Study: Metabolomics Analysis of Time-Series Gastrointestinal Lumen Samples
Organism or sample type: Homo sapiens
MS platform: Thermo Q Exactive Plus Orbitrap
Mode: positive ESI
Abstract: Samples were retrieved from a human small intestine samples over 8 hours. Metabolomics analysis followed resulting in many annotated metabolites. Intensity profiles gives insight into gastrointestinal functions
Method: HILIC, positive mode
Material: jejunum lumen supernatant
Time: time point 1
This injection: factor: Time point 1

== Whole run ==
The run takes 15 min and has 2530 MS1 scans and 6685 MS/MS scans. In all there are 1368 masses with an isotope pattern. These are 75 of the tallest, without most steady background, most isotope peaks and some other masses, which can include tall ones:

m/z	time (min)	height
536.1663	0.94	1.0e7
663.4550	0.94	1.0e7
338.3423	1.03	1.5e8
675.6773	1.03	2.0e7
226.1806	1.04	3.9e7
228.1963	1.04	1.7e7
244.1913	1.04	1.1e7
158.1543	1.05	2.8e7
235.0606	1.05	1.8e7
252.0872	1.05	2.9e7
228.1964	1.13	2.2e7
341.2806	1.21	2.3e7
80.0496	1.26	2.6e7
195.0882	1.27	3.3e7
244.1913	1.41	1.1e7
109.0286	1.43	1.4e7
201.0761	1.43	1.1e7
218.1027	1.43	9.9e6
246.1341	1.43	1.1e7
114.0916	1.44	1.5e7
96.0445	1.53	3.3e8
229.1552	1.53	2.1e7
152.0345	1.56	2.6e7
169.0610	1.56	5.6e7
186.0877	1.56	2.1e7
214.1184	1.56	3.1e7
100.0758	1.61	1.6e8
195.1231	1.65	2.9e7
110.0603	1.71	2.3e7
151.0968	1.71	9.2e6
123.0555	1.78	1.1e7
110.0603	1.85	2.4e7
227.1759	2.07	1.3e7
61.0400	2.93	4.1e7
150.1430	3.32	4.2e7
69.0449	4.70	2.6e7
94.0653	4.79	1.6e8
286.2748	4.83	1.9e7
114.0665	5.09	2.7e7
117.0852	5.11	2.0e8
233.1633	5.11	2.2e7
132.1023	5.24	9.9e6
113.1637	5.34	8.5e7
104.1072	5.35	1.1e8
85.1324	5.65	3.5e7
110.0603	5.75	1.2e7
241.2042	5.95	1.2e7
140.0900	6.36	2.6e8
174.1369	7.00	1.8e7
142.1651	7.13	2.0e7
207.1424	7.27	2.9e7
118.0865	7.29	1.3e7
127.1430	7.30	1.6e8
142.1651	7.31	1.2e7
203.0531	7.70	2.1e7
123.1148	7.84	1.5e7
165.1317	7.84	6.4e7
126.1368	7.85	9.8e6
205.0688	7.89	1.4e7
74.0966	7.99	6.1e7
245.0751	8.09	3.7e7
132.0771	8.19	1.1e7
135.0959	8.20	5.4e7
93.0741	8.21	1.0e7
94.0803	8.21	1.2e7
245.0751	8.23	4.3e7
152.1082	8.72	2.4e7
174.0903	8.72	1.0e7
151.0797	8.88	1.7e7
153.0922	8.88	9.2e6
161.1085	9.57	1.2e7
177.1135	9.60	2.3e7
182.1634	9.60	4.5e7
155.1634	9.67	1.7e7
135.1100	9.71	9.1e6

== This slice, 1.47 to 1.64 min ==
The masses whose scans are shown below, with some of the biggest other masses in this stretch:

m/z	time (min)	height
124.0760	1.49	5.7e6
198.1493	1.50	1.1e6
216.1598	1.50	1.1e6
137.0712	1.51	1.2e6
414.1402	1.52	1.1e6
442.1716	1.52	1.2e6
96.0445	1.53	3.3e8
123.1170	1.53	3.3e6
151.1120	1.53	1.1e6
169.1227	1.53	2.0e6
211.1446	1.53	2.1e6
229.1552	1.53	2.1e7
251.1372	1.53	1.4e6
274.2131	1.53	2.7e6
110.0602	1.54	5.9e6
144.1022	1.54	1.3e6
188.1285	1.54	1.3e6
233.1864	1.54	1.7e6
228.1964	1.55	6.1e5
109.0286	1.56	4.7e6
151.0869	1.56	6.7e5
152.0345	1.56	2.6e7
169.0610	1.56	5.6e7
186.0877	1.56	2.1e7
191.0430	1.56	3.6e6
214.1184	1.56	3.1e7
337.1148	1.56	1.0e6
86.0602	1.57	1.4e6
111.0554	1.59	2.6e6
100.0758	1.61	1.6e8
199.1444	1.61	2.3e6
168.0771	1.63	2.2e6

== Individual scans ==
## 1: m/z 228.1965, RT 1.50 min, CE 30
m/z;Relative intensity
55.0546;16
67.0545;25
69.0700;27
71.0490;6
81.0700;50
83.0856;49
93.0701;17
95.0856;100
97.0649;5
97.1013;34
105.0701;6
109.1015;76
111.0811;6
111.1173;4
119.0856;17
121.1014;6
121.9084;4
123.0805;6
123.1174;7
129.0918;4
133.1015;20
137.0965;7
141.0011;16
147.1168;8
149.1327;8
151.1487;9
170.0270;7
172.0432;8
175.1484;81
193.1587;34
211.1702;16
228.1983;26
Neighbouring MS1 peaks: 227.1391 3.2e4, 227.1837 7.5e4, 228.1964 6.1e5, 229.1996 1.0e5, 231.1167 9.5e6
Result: Composition C13H26NO2+; not identified further. Estimated probability 1.00. Class: Fatty Acyls.
Peak assignments:
228.1983 = C13H26NO2+ precursor
211.1702 = C13H23O2+ (loss of NH3)
193.1587 = C13H21O+ (loss of H2O + NH3)
175.1484 = C13H19+ (loss of 2 H2O + NH3)
151.1487 = C11H19+ (loss of C2H7NO2)
149.1327 = C11H17+
147.1168 = C11H15+
133.1015 = C10H13+
129.0918 = C7H13O2+ (loss of C6H13N)
123.1174 = C9H15+
123.0805 = C8H11O+
121.1014 = C9H13+
119.0856 = C9H11+
111.1173 = C8H15+
111.0811 = C7H11O+
109.1015 = C8H13+
105.0701 = C8H9+
97.1013 = C7H13+
97.0649 = C6H9O+
95.0856 = C7H11+
93.0701 = C7H9+
83.0856 = C6H11+
81.0700 = C6H9+
71.0490 = C4H7O+
69.0700 = C5H9+
67.0545 = C5H7+
55.0546 = C4H7+

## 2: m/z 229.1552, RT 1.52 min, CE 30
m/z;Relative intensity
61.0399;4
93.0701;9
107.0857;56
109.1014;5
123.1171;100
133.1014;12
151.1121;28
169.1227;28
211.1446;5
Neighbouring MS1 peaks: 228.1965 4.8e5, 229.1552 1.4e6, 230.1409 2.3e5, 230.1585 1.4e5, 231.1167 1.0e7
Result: Composition C11H21N2O3+; not identified further. Estimated probability 0.99.
Peak assignments:
211.1446 = C11H19N2O2+ (loss of H2O)
169.1227 = C10H17O2+ (loss of CH4N2O)
151.1121 = C10H15O+ (loss of CH6N2O2)
133.1014 = C10H13+
123.1171 = C9H15+
109.1014 = C8H13+
107.0857 = C8H11+
93.0701 = C7H9+

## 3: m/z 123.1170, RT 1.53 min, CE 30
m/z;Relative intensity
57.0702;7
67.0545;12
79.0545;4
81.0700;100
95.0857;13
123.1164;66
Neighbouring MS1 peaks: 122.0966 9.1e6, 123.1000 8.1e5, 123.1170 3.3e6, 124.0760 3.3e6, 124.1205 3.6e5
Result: Comes out with scan 2, which has this ion among its fragments, so it may be a piece broken off in the ion source. Going by this scan only: Composition C9H15+; not identified further. Estimated probability 1.00.
Peak assignments:
123.1164 = C9H15+ precursor
95.0857 = C7H11+ (loss of C2H4)
81.0700 = C6H9+ (loss of C3H6)
79.0545 = C6H7+ (loss of C3H8)
67.0545 = C5H7+ (loss of C4H8)
57.0702 = C4H9+ (loss of C5H6)

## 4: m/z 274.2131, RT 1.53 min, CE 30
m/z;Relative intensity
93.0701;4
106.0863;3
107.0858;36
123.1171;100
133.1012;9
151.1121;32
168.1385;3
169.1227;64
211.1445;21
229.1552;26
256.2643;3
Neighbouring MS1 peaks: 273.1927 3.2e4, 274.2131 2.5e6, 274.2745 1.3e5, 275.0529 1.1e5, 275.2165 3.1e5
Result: Composition C13H28N3O3+; not identified further. Another ion of the same compound would help confirm this. Estimated probability 0.91.
Peak assignments:
229.1552 = C11H21N2O3+ (loss of C2H7N)
211.1445 = C11H19N2O2+
169.1227 = C10H17O2+
151.1121 = C10H15O+
133.1012 = C10H13+
123.1171 = C9H15+
107.0858 = C8H11+
93.0701 = C7H9+

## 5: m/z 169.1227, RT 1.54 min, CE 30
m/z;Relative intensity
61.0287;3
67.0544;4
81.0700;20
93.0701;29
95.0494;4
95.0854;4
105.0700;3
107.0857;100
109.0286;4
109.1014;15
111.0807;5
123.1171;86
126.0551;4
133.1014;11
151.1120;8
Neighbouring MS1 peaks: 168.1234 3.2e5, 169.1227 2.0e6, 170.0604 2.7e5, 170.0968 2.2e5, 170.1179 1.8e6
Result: Elutes with scan 2, which has this ion among its fragments, so it may be a piece formed before the scan. Going by this scan only: Composition C10H17O2+; not identified further. Estimated probability 1.00.
Peak assignments:
151.1120 = C10H15O+ (loss of H2O)
133.1014 = C10H13+ (loss of 2 H2O)
123.1171 = C9H15+ (loss of CH2O2)
111.0807 = C7H11O+ (loss of C3H6O)
109.1014 = C8H13+ (loss of C2H4O2)
107.0857 = C8H11+ (loss of C2H6O2)
95.0854 = C7H11+ (loss of C3H6O2)
95.0494 = C6H7O+ (loss of C4H10O)
93.0701 = C7H9+ (loss of C3H8O2)
81.0700 = C6H9+ (loss of C4H8O2)

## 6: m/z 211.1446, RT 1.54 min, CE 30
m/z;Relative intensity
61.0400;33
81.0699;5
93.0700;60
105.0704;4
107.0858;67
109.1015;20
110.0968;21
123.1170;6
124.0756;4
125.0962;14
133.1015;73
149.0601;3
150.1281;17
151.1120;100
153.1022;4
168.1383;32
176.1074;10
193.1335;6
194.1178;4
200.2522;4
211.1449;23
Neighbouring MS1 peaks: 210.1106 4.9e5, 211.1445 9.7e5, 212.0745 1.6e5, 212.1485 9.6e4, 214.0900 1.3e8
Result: Elutes with scan 2, and together they fit one molecule, C11H20N2O3, as [M+H]+ there and [M+H-H2O]+ here. So this ion is probably C11H19N2O2+.
Peak assignments:
211.1449 = C11H19N2O2+ precursor
194.1178 = C11H16NO2+ (loss of NH3)
193.1335 = C11H17N2O+ (loss of H2O)
176.1074 = C11H14NO+ (loss of H2O + NH3)
168.1383 = C10H18NO+ (loss of HNCO)
151.1120 = C10H15O+ (loss of CH4N2O)
150.1281 = C10H16N+ (loss of CH3NO2)
133.1015 = C10H13+ (loss of CH6N2O2)
125.0962 = C8H13O+ (loss of C3H6N2O)
124.0756 = C7H10NO+ (loss of C4H9NO)
123.1170 = C9H15+ (loss of C2H4N2O2)
110.0968 = C7H12N+
109.1015 = C8H13+
107.0858 = C8H11+
93.0700 = C7H9+
81.0699 = C6H9+

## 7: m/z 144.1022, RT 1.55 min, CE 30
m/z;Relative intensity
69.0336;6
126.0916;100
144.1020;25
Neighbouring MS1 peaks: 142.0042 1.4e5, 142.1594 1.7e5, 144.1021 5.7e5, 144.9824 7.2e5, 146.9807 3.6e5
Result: Composition C7H14NO2+; not identified further. Estimated probability 0.99.
Peak assignments:
144.1020 = C7H14NO2+ precursor
126.0916 = C7H12NO+ (loss of H2O)
69.0336 = C4H5O+ (loss of C3H9NO)

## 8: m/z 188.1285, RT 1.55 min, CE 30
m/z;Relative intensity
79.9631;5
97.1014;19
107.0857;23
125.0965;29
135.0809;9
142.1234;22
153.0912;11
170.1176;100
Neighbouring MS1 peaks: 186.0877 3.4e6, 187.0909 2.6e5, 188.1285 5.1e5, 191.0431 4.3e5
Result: [M+H]+ of C9H17NO3; best candidate, uncertain: 9-amino-9-oxononanoic acid, NC(=O)CCCCCCCC(=O)O. Estimated probability 0.51. Class: Fatty Acyls.
Candidates for C9H17NO3 [M+H]+, with the chance of each:
51% 9-amino-9-oxononanoic acid, NC(=O)CCCCCCCC(=O)O
7% 8-amino-7-oxononanoic acid, CC(N)C(=O)CCCCCC(=O)O
5% 8-amino-2-methyl-8-oxooctanoic acid, CC(CCCCCC(N)=O)C(=O)O
37% not listed
Peak assignments:
170.1176 = C9H16NO2+ (loss of H2O)
153.0912 = C9H13O2+ (loss of H2O + NH3)
142.1234 = C8H16NO+ (loss of CH2O2)
135.0809 = C9H11O+ (loss of 2 H2O + NH3)
125.0965 = C8H13O+ (loss of CH5NO2)
107.0857 = C8H11+
97.1014 = C7H13+ (loss of C2H5NO3)

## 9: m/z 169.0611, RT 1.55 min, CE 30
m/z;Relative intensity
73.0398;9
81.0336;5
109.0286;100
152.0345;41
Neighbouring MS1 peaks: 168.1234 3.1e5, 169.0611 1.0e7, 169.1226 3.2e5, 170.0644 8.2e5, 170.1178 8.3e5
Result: Composition C7H9N2O3+; not identified further. Estimated probability 1.00.
Peak assignments:
152.0345 = C7H6NO3+ (loss of NH3)
109.0286 = C6H5O2+ (loss of CH4N2O)
81.0336 = C5H5O+ (loss of C2H4N2O2)
73.0398 = C2H5N2O+ (loss of C5H4O2)

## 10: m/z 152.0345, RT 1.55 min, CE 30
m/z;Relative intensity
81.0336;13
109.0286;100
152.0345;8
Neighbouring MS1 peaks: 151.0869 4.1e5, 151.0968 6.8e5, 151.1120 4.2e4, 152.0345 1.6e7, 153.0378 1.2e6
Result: Elutes with scan 9, and together they fit one molecule, C7H8N2O3, as [M+H]+ there and [M+H-NH3]+ here. The ion is then C7H6NO3+.
Peak assignments:
152.0345 = C7H6NO3+ precursor
109.0286 = C6H5O2+ (loss of HNCO)
81.0336 = C5H5O+ (loss of C2HNO2)

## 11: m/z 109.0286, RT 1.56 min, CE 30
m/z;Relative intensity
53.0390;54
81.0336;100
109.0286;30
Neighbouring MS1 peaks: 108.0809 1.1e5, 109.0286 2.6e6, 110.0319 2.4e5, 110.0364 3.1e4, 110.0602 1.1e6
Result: Elutes with scan 9, which has this ion among its fragments, so it may be a piece formed before the scan. Going by this scan only: Composition C6H5O2+; not identified further. Estimated probability 0.99.
Peak assignments:
109.0286 = C6H5O2+ precursor
81.0336 = C5H5O+ (loss of CO)
53.0390 = C4H5+ (loss of C2O2)

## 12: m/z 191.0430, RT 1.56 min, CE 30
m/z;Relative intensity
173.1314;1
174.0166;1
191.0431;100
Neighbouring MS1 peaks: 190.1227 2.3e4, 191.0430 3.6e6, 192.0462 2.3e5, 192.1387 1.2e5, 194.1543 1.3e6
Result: Appears at about the same time as scan 9, and together they fit one molecule, C7H8N2O3, as [M+H]+ there and [M+Na]+ here. That would make the ion C7H8N2NaO3+.
Peak assignments:
191.0431 = C7H8N2NaO3+ precursor
174.0166 = C7H5NNaO3+ (loss of NH3)

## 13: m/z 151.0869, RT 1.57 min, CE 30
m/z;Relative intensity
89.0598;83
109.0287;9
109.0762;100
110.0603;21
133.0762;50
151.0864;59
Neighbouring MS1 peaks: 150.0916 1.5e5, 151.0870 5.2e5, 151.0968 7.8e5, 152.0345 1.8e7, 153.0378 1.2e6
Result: C8H11N2O+; most likely C8H10N2O as [M+H]+. No structure assigned. Estimated probability 0.92.
Peak assignments:
151.0864 = C8H11N2O+ precursor
133.0762 = C8H9N2+ (loss of H2O)
110.0603 = C6H8NO+ (loss of C2H3N)
109.0762 = C6H9N2+ (loss of C2H2O)

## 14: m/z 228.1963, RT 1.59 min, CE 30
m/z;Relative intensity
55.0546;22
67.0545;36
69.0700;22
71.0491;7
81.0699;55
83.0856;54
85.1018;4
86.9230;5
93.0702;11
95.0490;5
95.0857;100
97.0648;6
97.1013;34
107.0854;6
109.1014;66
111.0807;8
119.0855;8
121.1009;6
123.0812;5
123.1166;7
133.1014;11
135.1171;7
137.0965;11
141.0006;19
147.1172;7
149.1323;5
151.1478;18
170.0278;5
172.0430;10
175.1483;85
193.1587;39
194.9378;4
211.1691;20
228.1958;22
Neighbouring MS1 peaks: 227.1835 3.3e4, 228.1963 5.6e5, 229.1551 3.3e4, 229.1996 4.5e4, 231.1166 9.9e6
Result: Composition C13H26NO2+; not identified further. Estimated probability 1.00. Class: Fatty Acyls.
Peak assignments:
228.1958 = C13H26NO2+ precursor
211.1691 = C13H23O2+ (loss of NH3)
193.1587 = C13H21O+ (loss of H2O + NH3)
175.1483 = C13H19+ (loss of 2 H2O + NH3)
151.1478 = C11H19+ (loss of C2H7NO2)
149.1323 = C11H17+
147.1172 = C11H15+
135.1171 = C10H15+
133.1014 = C10H13+
123.1166 = C9H15+
123.0812 = C8H11O+
121.1009 = C9H13+
119.0855 = C9H11+
111.0807 = C7H11O+
109.1014 = C8H13+
107.0854 = C8H11+
97.1013 = C7H13+
97.0648 = C6H9O+
95.0857 = C7H11+
95.0490 = C6H7O+
93.0702 = C7H9+
85.1018 = C6H13+
83.0856 = C6H11+
81.0699 = C6H9+
71.0491 = C4H7O+
69.0700 = C5H9+
67.0545 = C5H7+
55.0546 = C4H7+

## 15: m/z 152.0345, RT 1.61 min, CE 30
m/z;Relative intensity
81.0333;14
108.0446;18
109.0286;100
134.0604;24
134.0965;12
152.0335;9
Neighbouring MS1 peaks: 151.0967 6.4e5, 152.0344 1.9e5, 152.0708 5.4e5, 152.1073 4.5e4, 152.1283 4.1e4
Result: Appears at about the same time as scan 9, and the two masses fit one molecule, C7H8N2O3, as [M+H]+ there and [M+H-NH3]+ here. The ion is then C7H6NO3+.
Peak assignments:
152.0335 = C7H6NO3+ precursor
109.0286 = C6H5O2+ (loss of HNCO)
108.0446 = C6H6NO+ (loss of CO2)
81.0333 = C5H5O+ (loss of C2HNO2)

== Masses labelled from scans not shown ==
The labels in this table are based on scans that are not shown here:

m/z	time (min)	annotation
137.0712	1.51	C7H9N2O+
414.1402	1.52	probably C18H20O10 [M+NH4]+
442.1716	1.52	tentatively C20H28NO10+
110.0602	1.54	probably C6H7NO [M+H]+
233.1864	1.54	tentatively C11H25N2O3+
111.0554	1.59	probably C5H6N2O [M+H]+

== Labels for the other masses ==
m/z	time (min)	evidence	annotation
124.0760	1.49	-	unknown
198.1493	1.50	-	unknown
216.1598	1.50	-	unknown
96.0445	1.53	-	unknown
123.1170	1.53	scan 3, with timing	C9H15+, probably an in-source fragment of the molecule that gives 229.1552 (C11H20N2O3)
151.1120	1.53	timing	probably an in-source fragment of the molecule that gives 229.1552 (C11H20N2O3)
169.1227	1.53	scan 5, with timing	C10H17O2+, probably an in-source fragment of the molecule that gives 229.1552 (C11H20N2O3)
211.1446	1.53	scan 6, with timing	probably [M+H-H2O]+ of the molecule that gives 229.1552 (C11H20N2O3)
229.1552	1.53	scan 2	C11H21N2O3+, which with 251.1372, 211.1446, 123.1170, 151.1120 and 169.1227 fits [M+H]+ of C11H20N2O3
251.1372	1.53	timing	probably [M+Na]+ of the molecule that gives 229.1552 (C11H20N2O3)
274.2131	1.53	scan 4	probably C13H28N3O3+
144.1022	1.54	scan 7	C7H14NO2+
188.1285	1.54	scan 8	tentatively 9-amino-9-oxononanoic acid, C9H17NO3 [M+H]+
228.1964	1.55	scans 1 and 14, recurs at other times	C13H26NO2+ (perhaps background, or a peak's tail)
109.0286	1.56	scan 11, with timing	C6H5O2+, probably an in-source fragment of the molecule that gives 152.0345 (C7H6NO3+)
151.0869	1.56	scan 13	probably C8H10N2O [M+H]+
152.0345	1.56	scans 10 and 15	C7H6NO3+
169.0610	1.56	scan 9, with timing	probably [M+H]+ of the molecule that gives 191.0430 (C7H8N2O3)
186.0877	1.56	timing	probably [M+NH4]+ of the molecule that gives 191.0430 (C7H8N2O3)
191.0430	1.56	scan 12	probably C7H8N2NaO3+, which with 169.0610, 186.0877 and 337.1148 fits [M+Na]+ of C7H8N2O3
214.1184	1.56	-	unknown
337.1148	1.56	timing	probably [2M+H]+ of the molecule that gives 191.0430 (C7H8N2O3)
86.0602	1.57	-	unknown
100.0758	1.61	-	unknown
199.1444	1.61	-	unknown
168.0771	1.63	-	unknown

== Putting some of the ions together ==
- At 1.53 min, 6 masses probably come from one molecule, C11H20N2O3: 229.1552 [M+H]+, 251.1372 [M+Na]+, 211.1446 [M+H-H2O]+, 123.1170 fragment, 151.1120 fragment and 169.1227 fragment.
- At 1.56 min, 4 masses probably come from one molecule, C7H8N2O3: 191.0430 [M+Na]+, 169.0610 [M+H]+, 186.0877 [M+NH4]+ and 337.1148 [2M+H]+.